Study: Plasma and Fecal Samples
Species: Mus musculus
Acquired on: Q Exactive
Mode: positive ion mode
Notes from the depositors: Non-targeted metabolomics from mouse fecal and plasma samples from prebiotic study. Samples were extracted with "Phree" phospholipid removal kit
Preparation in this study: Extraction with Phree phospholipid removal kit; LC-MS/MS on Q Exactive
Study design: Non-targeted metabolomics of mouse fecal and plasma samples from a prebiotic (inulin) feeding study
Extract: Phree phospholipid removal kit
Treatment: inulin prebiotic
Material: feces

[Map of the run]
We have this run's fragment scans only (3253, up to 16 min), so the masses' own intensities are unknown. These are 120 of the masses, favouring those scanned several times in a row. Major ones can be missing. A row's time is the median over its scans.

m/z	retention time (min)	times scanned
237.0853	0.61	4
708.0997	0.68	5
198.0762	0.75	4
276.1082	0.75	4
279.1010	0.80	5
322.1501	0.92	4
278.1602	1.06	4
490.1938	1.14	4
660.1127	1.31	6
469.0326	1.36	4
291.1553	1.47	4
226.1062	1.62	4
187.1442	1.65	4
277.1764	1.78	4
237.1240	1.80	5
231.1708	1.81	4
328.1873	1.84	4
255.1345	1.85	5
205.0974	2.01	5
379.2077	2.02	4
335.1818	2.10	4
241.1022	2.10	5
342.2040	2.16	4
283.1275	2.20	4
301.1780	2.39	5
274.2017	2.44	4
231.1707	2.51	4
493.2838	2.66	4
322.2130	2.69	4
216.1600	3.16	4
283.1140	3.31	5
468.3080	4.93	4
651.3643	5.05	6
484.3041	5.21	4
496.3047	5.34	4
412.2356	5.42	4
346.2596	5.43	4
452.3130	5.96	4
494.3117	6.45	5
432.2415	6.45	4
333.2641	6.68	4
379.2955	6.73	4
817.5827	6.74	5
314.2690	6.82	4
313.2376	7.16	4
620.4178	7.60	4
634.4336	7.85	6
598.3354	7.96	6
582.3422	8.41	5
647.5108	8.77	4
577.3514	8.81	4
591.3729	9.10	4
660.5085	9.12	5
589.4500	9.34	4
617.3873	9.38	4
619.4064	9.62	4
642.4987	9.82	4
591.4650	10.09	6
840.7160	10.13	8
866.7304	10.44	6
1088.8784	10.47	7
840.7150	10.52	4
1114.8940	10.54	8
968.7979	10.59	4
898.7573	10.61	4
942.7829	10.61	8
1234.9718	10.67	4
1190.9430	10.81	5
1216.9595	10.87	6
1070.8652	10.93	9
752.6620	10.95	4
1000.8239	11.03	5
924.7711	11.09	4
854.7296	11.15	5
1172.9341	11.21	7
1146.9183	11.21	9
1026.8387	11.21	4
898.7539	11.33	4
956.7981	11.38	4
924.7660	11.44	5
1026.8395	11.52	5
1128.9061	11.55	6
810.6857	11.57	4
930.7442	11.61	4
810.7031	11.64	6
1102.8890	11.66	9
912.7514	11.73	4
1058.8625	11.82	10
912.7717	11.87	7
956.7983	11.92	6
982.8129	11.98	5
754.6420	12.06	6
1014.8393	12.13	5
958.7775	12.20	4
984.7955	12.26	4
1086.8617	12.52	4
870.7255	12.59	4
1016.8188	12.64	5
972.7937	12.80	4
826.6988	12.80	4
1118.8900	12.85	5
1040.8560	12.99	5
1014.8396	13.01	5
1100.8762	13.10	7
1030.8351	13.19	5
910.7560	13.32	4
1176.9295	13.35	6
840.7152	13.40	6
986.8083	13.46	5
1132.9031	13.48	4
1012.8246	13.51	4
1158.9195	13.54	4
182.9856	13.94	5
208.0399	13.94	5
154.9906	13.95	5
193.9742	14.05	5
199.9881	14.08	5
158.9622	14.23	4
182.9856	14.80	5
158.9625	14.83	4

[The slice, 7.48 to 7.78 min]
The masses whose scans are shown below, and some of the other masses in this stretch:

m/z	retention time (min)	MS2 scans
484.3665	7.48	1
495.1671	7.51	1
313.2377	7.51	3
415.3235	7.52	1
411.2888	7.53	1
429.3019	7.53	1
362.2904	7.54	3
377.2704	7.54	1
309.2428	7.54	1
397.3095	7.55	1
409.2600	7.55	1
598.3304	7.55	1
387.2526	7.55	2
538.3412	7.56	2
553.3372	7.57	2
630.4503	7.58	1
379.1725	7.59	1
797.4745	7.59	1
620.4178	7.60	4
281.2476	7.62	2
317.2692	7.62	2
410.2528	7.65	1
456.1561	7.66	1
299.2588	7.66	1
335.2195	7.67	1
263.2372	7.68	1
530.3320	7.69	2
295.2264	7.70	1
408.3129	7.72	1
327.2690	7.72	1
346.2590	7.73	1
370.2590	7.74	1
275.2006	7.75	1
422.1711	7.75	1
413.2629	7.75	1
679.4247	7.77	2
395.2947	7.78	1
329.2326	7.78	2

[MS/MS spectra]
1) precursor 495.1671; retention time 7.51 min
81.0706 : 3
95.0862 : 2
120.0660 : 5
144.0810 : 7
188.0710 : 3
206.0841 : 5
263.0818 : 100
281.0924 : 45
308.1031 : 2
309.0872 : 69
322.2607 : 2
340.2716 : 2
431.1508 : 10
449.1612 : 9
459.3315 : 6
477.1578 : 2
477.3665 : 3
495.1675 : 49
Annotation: C28H23N4O5+; most likely C28H22N4O5 as [M+H]+. No structure assigned. Estimated probability 0.98.
Candidates for C28H22N4O5 [M+H]+, with the chance of each: 0.19 O=C(NC(Cc1c[nH]c2ccccc12)C(=O)O)c1cc2c([nH]c3ccccc32)c(-c2ccc(CO)o2)n1 (in silico); 0.81 none of these
Peak assignments: 120.0660 C4H10NO3+; 144.0810 C10H10N+; 263.0818 C16H11N2O2+; 281.0924 C16H13N2O3+; 309.0872 C17H13N2O4+; 431.1508 C27H19N4O2+ loss of CH2O2 + H2O; 449.1612 C27H21N4O3+ loss of CH2O2; 495.1675 precursor

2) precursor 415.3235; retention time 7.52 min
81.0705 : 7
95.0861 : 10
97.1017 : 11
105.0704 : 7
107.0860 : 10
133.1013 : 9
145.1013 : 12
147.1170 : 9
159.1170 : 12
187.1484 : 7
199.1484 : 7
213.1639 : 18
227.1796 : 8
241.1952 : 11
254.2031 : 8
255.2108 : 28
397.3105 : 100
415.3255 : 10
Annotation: [M+H-2H2O]+ of C27H46O5; a weak lead is CC(CCCC(C)C1C(O)CC2C3C(O)CC4CC(O)CCC4(C)C3CCC21C)C(=O)O or something close to it. Estimated probability 0.51. Likely class: Steroids and steroid derivatives.
Candidates for C27H46O5 [M+H-2H2O]+, with the chance of each: 0.23 CC(CCCC(C)C1C(O)CC2C3C(O)CC4CC(O)CCC4(C)C3CCC21C)C(=O)O; 0.11 trihydroxycholestanoic acid, CC(CCCC(C)C1CCC2C3C(O)CC4CC(O)CCC4(C)C3CC(O)C12C)C(=O)O; 0.05 CC(CCCC(C)C1CC(O)C2C3C(O)CC4CC(O)CCC4(C)C3CCC12C)C(=O)O; 0.03 1beta,3alpha,7alpha-trihydroxy-5beta-cholestan-26-oic acid, CC(CCCC(C)C1CCC2C3C(O)CC4CC(O)CC(O)C4(C)C3CCC12C)C(=O)O; 0.58 none of these
Peak assignments: 81.0705 C6H9+; 95.0861 C7H11+; 97.1017 C7H13+; 105.0704 C8H9+; 107.0860 C8H11+; 133.1013 C10H13+; 145.1013 C11H13+; 147.1170 C11H15+; 159.1170 C12H15+; 187.1484 C14H19+; 199.1484 C15H19+; 213.1639 C16H21+; 227.1796 C17H23+; 241.1952 C18H25+; 255.2108 C19H27+; 397.3105 C27H41O2+ loss of H2O; 415.3255 precursor

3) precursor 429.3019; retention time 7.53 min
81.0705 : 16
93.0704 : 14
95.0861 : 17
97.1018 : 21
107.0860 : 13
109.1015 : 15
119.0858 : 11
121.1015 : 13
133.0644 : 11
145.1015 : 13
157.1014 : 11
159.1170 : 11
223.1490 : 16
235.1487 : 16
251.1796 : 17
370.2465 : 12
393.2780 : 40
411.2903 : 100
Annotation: Ion formula probably C27H41O4+. Estimated probability 0.53.
Peak assignments: 81.0705 C6H9+; 93.0704 C7H9+; 95.0861 C7H11+; 97.1018 C7H13+; 107.0860 C8H11+; 109.1015 C8H13+; 119.0858 C9H11+; 133.0644 C9H9O+; 145.1015 C11H13+; 157.1014 C12H13+; 159.1170 C12H15+; 223.1490 C17H19+; 235.1487 C18H19+; 251.1796 C19H23+; 393.2780 C27H37O2+ loss of 2 H2O; 411.2903 C27H39O3+ loss of H2O

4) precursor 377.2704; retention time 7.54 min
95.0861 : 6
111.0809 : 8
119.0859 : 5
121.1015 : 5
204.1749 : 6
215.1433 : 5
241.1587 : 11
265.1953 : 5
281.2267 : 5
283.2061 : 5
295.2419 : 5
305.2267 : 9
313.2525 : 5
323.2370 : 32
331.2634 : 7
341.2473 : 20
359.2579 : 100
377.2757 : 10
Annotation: The ion is C23H37O4+. Estimated probability 1.00.
Peak assignments: 95.0861 C7H11+; 111.0809 C7H11O+; 119.0859 C9H11+; 215.1433 C15H19O+; 265.1953 C20H25+; 281.2267 C21H29+; 283.2061 C20H27O+; 295.2419 C22H31+; 305.2267 C23H29+; 313.2525 C22H33O+ loss of CH2O2 + H2O; 323.2370 C23H31O+ loss of 3 H2O; 331.2634 C22H35O2+ loss of CH2O2; 341.2473 C23H33O2+ loss of 2 H2O; 359.2579 C23H35O3+ loss of H2O

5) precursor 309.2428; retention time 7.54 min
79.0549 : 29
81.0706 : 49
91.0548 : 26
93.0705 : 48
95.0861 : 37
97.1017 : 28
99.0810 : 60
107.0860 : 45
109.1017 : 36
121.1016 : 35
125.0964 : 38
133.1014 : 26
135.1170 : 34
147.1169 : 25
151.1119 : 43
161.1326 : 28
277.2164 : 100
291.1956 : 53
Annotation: The ion is C19H33O3+. Estimated probability 1.00. Likely class: Fatty Acyls.
Peak assignments: 79.0549 C6H7+; 81.0706 C6H9+; 91.0548 C7H7+; 93.0705 C7H9+; 95.0861 C7H11+; 97.1017 C7H13+; 99.0810 C6H11O+; 107.0860 C8H11+; 109.1017 C8H13+; 125.0964 C8H13O+; 133.1014 C10H13+; 135.1170 C10H15+; 147.1169 C11H15+; 151.1119 C10H15O+; 161.1326 C12H17+; 277.2164 C18H29O2+ loss of CH4O

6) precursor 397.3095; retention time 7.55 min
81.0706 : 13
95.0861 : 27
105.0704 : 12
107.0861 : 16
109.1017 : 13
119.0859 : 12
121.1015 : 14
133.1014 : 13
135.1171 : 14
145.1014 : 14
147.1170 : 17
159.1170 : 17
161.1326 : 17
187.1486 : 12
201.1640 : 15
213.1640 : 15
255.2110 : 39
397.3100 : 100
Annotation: The ion is C27H41O2+. Estimated probability 1.00. Likely class: Steroids and steroid derivatives.
Peak assignments: 81.0706 C6H9+; 95.0861 C7H11+; 105.0704 C8H9+; 107.0861 C8H11+; 109.1017 C8H13+; 119.0859 C9H11+; 133.1014 C10H13+; 135.1171 C10H15+; 145.1014 C11H13+; 147.1170 C11H15+; 159.1170 C12H15+; 161.1326 C12H17+; 187.1486 C14H19+; 201.1640 C15H21+; 213.1640 C16H21+; 255.2110 C19H27+; 397.3100 precursor

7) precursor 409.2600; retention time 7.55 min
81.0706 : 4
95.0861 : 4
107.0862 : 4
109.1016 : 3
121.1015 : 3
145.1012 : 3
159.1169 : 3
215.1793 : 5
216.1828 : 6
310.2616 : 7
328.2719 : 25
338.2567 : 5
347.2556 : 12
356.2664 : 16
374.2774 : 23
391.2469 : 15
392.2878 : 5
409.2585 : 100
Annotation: Ion formula probably C23H37O6+. This spectrum alone may not be enough to confirm it.

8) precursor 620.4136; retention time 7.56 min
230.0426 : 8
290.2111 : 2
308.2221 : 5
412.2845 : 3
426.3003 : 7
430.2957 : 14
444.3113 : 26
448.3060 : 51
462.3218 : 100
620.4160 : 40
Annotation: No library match. Formula candidates: C35H58NO8+, score 0.17; C33H59NNaO8+, score 0.10.

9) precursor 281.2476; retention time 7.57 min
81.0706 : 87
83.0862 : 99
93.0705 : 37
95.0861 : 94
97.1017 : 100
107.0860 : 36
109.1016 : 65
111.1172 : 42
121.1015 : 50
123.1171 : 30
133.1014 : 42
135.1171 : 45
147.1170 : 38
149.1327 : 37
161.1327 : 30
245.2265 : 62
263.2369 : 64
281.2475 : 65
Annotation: The ion is C18H33O2+. Estimated probability 1.00. Likely class: Fatty Acyls.
Peak assignments: 81.0706 C6H9+; 83.0862 C6H11+; 93.0705 C7H9+; 95.0861 C7H11+; 97.1017 C7H13+; 107.0860 C8H11+; 109.1016 C8H13+; 111.1172 C8H15+; 123.1171 C9H15+; 133.1014 C10H13+; 135.1171 C10H15+; 147.1170 C11H15+; 149.1327 C11H17+; 245.2265 C18H29+ loss of 2 H2O; 263.2369 C18H31O+ loss of H2O; 281.2475 precursor

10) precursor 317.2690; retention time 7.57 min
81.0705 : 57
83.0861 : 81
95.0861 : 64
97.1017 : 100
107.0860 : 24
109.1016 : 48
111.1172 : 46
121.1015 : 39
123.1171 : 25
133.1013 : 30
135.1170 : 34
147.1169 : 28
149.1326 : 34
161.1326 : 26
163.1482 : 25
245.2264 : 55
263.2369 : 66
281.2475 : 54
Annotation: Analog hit: 8-hydroxy-8-(3-octyloxiran-2-yl)octanoic acid | CCCCCCCCC1OC1C(O)CCCCCCC(=O)O | [M+H]+ | delta +2.0157 | +H2. That gives C18H36O4 ([M+H]+). Reads as two more hydrogens (a reduced form). The link is tentative.
Peak assignments: 81.0705 C6H9+; 83.0861 C6H11+; 95.0861 C7H11+; 97.1017 C7H13+; 107.0860 C8H11+; 109.1016 C8H13+; 111.1172 C8H15+; 123.1171 C9H15+; 133.1013 C10H13+; 135.1170 C10H15+; 147.1169 C11H15+; 149.1326 C11H17+; 161.1326 C12H17+; 163.1482 C12H19+; 245.2264 C18H29+; 263.2369 C18H31O+ loss of 3 H2O; 281.2475 C18H33O2+ loss of 2 H2O

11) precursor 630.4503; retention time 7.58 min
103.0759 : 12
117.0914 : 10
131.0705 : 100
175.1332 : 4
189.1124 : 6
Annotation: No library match. Formula candidates: C34H65NO7P+, score 0.72. If right, neutral C34H64NO7P, [M+H]+. Under C34H65NO7P+: peaks explained: 189.1124 C9H17O4+, 175.1332 C9H19O3+, 131.0705 C6H11O3+, 117.0914 C6H13O2+, 103.0759 C5H11O2+.

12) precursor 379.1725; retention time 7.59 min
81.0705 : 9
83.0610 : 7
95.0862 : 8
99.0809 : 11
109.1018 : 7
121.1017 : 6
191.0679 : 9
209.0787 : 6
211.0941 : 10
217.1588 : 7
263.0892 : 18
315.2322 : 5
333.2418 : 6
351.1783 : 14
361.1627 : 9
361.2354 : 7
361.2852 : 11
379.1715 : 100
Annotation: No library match. No formula scored well. Losses from the precursor: H2O to 361.1627, CO to 351.1783. Small ions: 109.1018 C8H13+, 99.0809 C6H11O+, 95.0862 C7H11+, 83.0610 C4H7N2+, 81.0705 C6H9+.

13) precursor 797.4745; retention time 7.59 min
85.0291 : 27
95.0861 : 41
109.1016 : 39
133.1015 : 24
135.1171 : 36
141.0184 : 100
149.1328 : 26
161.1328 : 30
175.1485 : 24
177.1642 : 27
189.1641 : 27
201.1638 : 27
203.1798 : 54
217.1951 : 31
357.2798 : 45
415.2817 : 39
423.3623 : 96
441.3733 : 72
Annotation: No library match. No formula scored well. Small ions: 161.1328 C12H17+, 149.1328 C11H17+, 135.1171 C10H15+, 133.1015 C10H13+, 109.1016 C8H13+, 95.0861 C7H11+, 85.0291 C4H5O2+.

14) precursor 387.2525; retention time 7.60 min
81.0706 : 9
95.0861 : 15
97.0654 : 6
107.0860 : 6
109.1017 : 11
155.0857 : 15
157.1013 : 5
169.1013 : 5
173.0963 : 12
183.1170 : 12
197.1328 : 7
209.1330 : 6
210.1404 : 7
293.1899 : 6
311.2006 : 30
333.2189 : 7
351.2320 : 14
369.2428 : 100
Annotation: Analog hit: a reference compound | CC(CCC(=O)O)C1CCC2C3C(=O)CC4CC(=O)CCC4(C)C3CCC12C | [M+H]+ | delta -2.0157 | -H2. That gives C24H34O4 ([M+H]+). The scaffold is a hypothesis.
Peak assignments: 81.0706 C6H9+; 95.0861 C7H11+; 107.0860 C8H11+; 109.1017 C8H13+; 155.0857 C12H11+; 157.1013 C12H13+; 169.1013 C13H13+; 173.0963 C12H13O+; 183.1170 C14H15+; 197.1328 C15H17+; 209.1330 C16H17+; 293.1899 C21H25O+; 311.2006 C21H27O2+ loss of C3H8O2; 351.2320 C24H31O2+ loss of 2 H2O; 369.2428 C24H33O3+ loss of H2O

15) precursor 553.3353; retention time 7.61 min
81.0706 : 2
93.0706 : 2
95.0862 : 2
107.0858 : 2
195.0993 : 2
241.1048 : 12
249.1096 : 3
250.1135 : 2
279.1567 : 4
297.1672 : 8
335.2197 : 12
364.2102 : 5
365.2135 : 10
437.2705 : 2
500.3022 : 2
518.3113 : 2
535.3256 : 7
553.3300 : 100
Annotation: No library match. No formula scored well. Losses from the precursor: H2O to 535.3256. Small ions: 107.0858 C8H11+, 95.0862 C7H11+, 93.0706 C7H9+, 81.0706 C6H9+.

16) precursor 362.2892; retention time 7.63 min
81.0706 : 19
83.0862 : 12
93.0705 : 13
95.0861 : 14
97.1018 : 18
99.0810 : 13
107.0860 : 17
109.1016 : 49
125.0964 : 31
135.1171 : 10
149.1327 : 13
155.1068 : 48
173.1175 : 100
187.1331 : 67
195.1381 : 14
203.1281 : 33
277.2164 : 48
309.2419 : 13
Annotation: C19H40NO5+; most likely C19H36O5 as [M+NH4]+. No structure assigned. Estimated probability 0.95. Likely class: Fatty Acyls.
Peak assignments: 81.0706 C6H9+; 83.0862 C6H11+; 93.0705 C7H9+; 95.0861 C7H11+; 97.1018 C7H13+; 99.0810 C6H11O+; 107.0860 C8H11+; 109.1016 C8H13+; 125.0964 C8H13O+; 135.1171 C10H15+; 149.1327 C11H17+; 155.1068 C9H15O2+; 173.1175 C9H17O3+; 187.1331 C10H19O3+; 195.1381 C12H19O2+; 203.1281 C10H19O4+; 277.2164 C18H29O2+; 309.2419 C19H33O3+ loss of 2 H2O + NH3

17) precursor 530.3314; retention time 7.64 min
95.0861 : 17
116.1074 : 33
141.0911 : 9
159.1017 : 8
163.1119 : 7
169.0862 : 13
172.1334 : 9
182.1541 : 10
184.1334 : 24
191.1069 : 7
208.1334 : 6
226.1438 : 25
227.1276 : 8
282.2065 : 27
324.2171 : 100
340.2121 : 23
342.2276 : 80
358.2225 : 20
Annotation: Ion formula probably C27H48NO9+. Estimated probability 0.56.
Peak assignments: 95.0861 C7H11+; 116.1074 C6H14NO+; 141.0911 C8H13O2+; 159.1017 C8H15O3+; 163.1119 C11H15O+; 169.0862 C9H13O3+; 172.1334 C9H18NO2+; 182.1541 C11H20NO+; 184.1334 C10H18NO2+; 191.1069 C12H15O2+; 208.1334 C12H18NO2+; 226.1438 C12H20NO3+; 227.1276 C12H19O4+; 282.2065 C16H28NO3+; 324.2171 C18H30NO4+; 340.2121 C18H30NO5+; 342.2276 C18H32NO5+; 358.2225 C18H32NO6+

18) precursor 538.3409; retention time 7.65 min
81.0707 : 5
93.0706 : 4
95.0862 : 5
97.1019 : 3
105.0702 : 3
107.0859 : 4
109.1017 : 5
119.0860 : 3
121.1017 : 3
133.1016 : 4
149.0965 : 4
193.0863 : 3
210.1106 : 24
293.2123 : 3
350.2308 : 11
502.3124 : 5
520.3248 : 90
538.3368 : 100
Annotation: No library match. No formula scored well. Small ions: 109.1017 C8H13+, 95.0862 C7H11+, 81.0707 C6H9+.

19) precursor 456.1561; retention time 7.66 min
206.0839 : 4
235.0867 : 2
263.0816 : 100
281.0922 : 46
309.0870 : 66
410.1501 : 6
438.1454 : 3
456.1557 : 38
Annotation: C26H22N3O5+; most likely C26H21N3O5 as [M+H]+. No structure assigned. Estimated probability 0.90.
Candidates for C26H21N3O5 [M+H]+, with the chance of each: 0.21 O=C(NC(Cc1ccccc1)C(=O)O)c1cc2c([nH]c3ccccc32)c(-c2ccc(CO)o2)n1 (in silico); 0.79 none of these
Peak assignments: 263.0816 C16H11N2O2+; 281.0922 C16H13N2O3+; 309.0870 C17H13N2O4+; 410.1501 C25H20N3O3+ loss of CH2O2; 456.1557 precursor

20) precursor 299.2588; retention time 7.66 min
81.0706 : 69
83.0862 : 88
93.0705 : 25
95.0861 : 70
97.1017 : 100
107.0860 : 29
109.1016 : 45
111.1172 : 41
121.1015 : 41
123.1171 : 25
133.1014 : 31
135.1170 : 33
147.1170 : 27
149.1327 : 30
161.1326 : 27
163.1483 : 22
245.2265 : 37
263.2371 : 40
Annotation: Appears at about the same time as scan 10, and together they fit one molecule, C18H36O4, as [M+H]+ there and [M+H-H2O]+ here. The ion is then C18H35O3+.
Peak assignments: 81.0706 C6H9+; 83.0862 C6H11+; 93.0705 C7H9+; 95.0861 C7H11+; 97.1017 C7H13+; 107.0860 C8H11+; 109.1016 C8H13+; 111.1172 C8H15+; 123.1171 C9H15+; 133.1014 C10H13+; 135.1170 C10H15+; 147.1170 C11H15+; 149.1327 C11H17+; 161.1326 C12H17+; 163.1483 C12H19+; 245.2265 C18H29+ loss of 3 H2O; 263.2371 C18H31O+ loss of 2 H2O

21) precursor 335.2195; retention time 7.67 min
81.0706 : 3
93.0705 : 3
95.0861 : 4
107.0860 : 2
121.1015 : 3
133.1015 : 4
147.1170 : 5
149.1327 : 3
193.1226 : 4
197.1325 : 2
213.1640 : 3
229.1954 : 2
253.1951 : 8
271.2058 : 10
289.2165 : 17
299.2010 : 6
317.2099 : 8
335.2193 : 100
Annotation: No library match. No formula scored well. Losses from the precursor: H2O to 317.2099. Small ions: 149.1327 C11H17+, 133.1015 C10H13+, 107.0860 C8H11+, 95.0861 C7H11+, 93.0705 C7H9+, 81.0706 C6H9+.

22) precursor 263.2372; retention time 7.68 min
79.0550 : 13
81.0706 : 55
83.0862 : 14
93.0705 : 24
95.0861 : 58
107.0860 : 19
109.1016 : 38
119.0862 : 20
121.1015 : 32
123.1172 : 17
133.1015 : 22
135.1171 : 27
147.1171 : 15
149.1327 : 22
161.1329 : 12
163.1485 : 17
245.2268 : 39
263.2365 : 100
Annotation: The ion is C18H31O+. Estimated probability 1.00. Likely class: Fatty Acyls.
Peak assignments: 79.0550 C6H7+; 81.0706 C6H9+; 83.0862 C6H11+; 93.0705 C7H9+; 95.0861 C7H11+; 107.0860 C8H11+; 109.1016 C8H13+; 119.0862 C9H11+; 123.1172 C9H15+; 133.1015 C10H13+; 135.1171 C10H15+; 147.1171 C11H15+; 149.1327 C11H17+; 161.1329 C12H17+; 163.1485 C12H19+; 245.2268 C18H29+ loss of H2O; 263.2365 precursor

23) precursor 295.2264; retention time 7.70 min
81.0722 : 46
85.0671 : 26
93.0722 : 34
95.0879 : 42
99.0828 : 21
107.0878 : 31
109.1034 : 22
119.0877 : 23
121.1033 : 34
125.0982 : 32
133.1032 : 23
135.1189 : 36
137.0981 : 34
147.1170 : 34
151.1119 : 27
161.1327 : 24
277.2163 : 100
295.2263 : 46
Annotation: The ion is C18H31O3+. A better scan would help confirm this. Some main peaks are unassigned, so the spectrum may be mixed.

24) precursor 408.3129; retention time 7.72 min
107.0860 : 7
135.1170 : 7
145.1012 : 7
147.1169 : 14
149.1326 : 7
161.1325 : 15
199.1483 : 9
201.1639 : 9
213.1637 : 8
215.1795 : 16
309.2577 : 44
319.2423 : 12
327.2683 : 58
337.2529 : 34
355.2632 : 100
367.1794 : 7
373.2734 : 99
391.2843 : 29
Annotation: Tentatively 12-Ketolithocholic acid, CC(CCC(=O)O)C1CCC2C3CCC4CC(O)CCC4(C)C3CC(=O)C12C (C24H38O4, [M+NH4]+). Estimated probability 0.56. Likely class: Steroids and steroid derivatives.
Candidates for C24H38O4 [M+NH4]+, with the chance of each: 0.56 12-Ketolithocholic acid, CC(CCC(=O)O)C1CCC2C3CCC4CC(O)CCC4(C)C3CC(=O)C12C; 0.07 7beta-Hydroxy-12-oxo-5beta-cholan-24-oic Acid, CC(CCC(=O)O)C1CCC2C3C(O)CC4CCCCC4(C)C3CC(=O)C12C; 0.06 3a,7k-chenodeoxy-cholic-acid, CC(CCC(=O)O)C1CCC2C3C(=O)CC4CC(O)CCC4(C)C3CCC12C; 0.31 none of these
Peak assignments: 107.0860 C8H11+; 135.1170 C10H15+; 145.1012 C11H13+; 147.1169 C11H15+; 149.1326 C11H17+; 161.1325 C12H17+; 199.1483 C15H19+; 201.1639 C15H21+; 213.1637 C16H21+; 215.1795 C16H23+; 309.2577 C23H33+; 319.2423 C24H31+; 327.2683 C23H35O+; 337.2529 C24H33O+; 355.2632 C24H35O2+ loss of 2 H2O + NH3; 373.2734 C24H37O3+ loss of H2O + NH3; 391.2843 C24H39O4+ loss of NH3

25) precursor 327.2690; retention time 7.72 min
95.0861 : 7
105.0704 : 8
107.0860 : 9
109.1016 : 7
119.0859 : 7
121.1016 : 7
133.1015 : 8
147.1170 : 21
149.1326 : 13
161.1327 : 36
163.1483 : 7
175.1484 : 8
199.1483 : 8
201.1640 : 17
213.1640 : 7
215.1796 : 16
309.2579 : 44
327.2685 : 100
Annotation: The ion is C23H35O+. Estimated probability 1.00. Likely class: Steroids and steroid derivatives.
Peak assignments: 95.0861 C7H11+; 105.0704 C8H9+; 107.0860 C8H11+; 109.1016 C8H13+; 119.0859 C9H11+; 133.1015 C10H13+; 147.1170 C11H15+; 149.1326 C11H17+; 161.1327 C12H17+; 163.1483 C12H19+; 175.1484 C13H19+; 199.1483 C15H19+; 201.1640 C15H21+; 213.1640 C16H21+; 215.1796 C16H23+; 309.2579 C23H33+ loss of H2O; 327.2685 precursor

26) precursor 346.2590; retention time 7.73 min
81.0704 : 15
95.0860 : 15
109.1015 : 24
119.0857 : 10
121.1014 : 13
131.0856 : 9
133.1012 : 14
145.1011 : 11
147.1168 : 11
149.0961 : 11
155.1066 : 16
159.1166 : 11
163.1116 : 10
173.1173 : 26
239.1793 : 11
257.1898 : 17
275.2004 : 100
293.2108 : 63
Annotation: Tentatively the lipid FA 18:2;O3 (C18H32O5, [M+NH4]+). Estimated probability 0.69.
Peak assignments: 81.0704 C6H9+; 95.0860 C7H11+; 109.1015 C8H13+; 119.0857 C9H11+; 131.0856 C10H11+; 133.1012 C10H13+; 145.1011 C11H13+; 147.1168 C11H15+; 149.0961 C10H13O+; 155.1066 C9H15O2+; 159.1166 C12H15+; 163.1116 C11H15O+; 173.1173 C9H17O3+; 257.1898 C18H25O+; 275.2004 C18H27O2+; 293.2108 C18H29O3+ loss of 2 H2O + NH3

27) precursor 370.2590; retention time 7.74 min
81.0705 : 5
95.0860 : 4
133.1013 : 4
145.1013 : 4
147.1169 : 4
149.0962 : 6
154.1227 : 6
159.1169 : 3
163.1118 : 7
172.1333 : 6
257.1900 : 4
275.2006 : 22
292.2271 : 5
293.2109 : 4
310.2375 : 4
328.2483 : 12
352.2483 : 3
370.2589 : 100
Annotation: The ion is C20H36NO5+. Estimated probability 0.99.
Peak assignments: 81.0705 C6H9+; 95.0860 C7H11+; 133.1013 C10H13+; 145.1013 C11H13+; 147.1169 C11H15+; 149.0962 C10H13O+; 154.1227 C9H16NO+; 159.1169 C12H15+; 163.1118 C11H15O+; 172.1333 C9H18NO2+; 257.1900 C18H25O+; 275.2006 C18H27O2+; 292.2271 C18H30NO2+ loss of C2H6O3; 293.2109 C18H29O3+ loss of C2H7NO2; 310.2375 C18H32NO3+ loss of C2H4O2; 328.2483 C18H34NO4+ loss of C2H2O; 352.2483 C20H34NO4+ loss of H2O; 370.2589 precursor

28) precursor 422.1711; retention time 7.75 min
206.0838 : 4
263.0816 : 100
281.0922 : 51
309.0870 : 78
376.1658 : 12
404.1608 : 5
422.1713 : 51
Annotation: C23H24N3O5+; most likely C23H23N3O5 as [M+H]+. No structure assigned. Estimated probability 0.88.
Candidates for C23H23N3O5 [M+H]+, with the chance of each: 0.11 CC(C)CC(NC(=O)c1cc2c([nH]c3ccccc32)c(-c2ccc(CO)o2)n1)C(=O)O (in silico); 0.08 CCC(C)C(NC(=O)c1cc2c([nH]c3ccccc32)c(-c2ccc(CO)o2)n1)C(=O)O (in silico); 0.81 none of these
Peak assignments: 263.0816 C16H11N2O2+; 281.0922 C16H13N2O3+; 309.0870 C17H13N2O4+; 376.1658 C22H22N3O3+ loss of CH2O2; 404.1608 C23H22N3O4+ loss of H2O; 422.1713 precursor

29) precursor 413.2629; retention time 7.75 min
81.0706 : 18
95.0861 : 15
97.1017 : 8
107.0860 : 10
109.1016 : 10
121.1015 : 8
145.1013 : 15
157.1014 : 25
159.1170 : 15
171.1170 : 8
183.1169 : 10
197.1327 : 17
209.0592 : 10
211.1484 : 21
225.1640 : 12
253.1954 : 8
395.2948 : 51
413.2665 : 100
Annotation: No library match. No formula scored well. Small ions: 171.1170 C13H15+, 159.1170 C12H15+, 157.1014 C12H13+, 145.1013 C11H13+, 109.1016 C8H13+, 107.0860 C8H11+, 97.1017 C7H13+, 95.0861 C7H11+, 81.0706 C6H9+.

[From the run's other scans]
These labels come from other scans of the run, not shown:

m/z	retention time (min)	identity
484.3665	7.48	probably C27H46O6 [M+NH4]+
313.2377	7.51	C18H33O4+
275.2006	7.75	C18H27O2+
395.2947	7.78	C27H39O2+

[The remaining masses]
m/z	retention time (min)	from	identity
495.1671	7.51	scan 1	probably C28H22N4O5 [M+H]+
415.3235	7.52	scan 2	tentatively CC(CCCC(C)C1C(O)CC2C3C(O)CC4CC(O)CCC4(C)C3CCC21C)C(=O)O or an isomer, C27H46O5 [M+H-2H2O]+
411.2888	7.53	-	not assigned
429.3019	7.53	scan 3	tentatively C27H41O4+
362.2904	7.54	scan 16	probably C19H36O5 [M+NH4]+
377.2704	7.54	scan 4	C23H37O4+
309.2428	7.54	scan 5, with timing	probably [M+H-2H2O]+ of the molecule that gives 362.2904 (C19H36O5)
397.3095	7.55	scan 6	C27H41O2+
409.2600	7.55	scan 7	tentatively C23H37O6+
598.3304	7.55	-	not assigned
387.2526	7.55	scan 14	probably C24H34O4 [M+H]+
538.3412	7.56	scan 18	not assigned
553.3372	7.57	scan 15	not assigned
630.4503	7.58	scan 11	not assigned
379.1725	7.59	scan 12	not assigned
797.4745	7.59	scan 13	not assigned
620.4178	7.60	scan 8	not assigned
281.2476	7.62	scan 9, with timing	probably [M+H-2H2O]+ of the molecule that gives 317.2692 (C18H36O4)
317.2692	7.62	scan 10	probably C18H36O4 [M+H]+
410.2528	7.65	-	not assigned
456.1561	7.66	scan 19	probably C26H21N3O5 [M+H]+
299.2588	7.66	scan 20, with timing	probably [M+H-H2O]+ of the molecule that gives 317.2692 (C18H36O4)
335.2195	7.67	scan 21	not assigned
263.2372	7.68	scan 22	C18H31O+
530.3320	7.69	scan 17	tentatively C27H48NO9+
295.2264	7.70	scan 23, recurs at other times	probably C18H31O3+ (the spectrum may be mixed) (perhaps background, or a peak's tail)
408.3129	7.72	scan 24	tentatively 12-Ketolithocholic acid, C24H38O4 [M+NH4]+
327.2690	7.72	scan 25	C23H35O+
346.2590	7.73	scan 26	tentatively FA 18:2;O3, C18H32O5 [M+NH4]+
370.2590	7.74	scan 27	C20H36NO5+
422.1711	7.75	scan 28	probably C23H23N3O5 [M+H]+
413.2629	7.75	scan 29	not assigned
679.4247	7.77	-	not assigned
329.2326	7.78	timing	probably [M+H]+ of the molecule that gives 346.2590 (tentatively FA 18:2;O3)

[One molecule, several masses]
- At 7.54 min, 2 masses probably come from one molecule, C19H36O5: 362.2904 [M+NH4]+ and 309.2428 [M+H-2H2O]+.
- At 7.62 min, 3 masses probably come from one molecule, C18H36O4: 317.2692 [M+H]+, 299.2588 [M+H-H2O]+ and 281.2476 [M+H-2H2O]+.
- At 7.73 min, 2 masses probably come from one molecule, tentatively FA 18:2;O3 (C18H32O5): 346.2590 [M+NH4]+ and 329.2326 [M+H]+.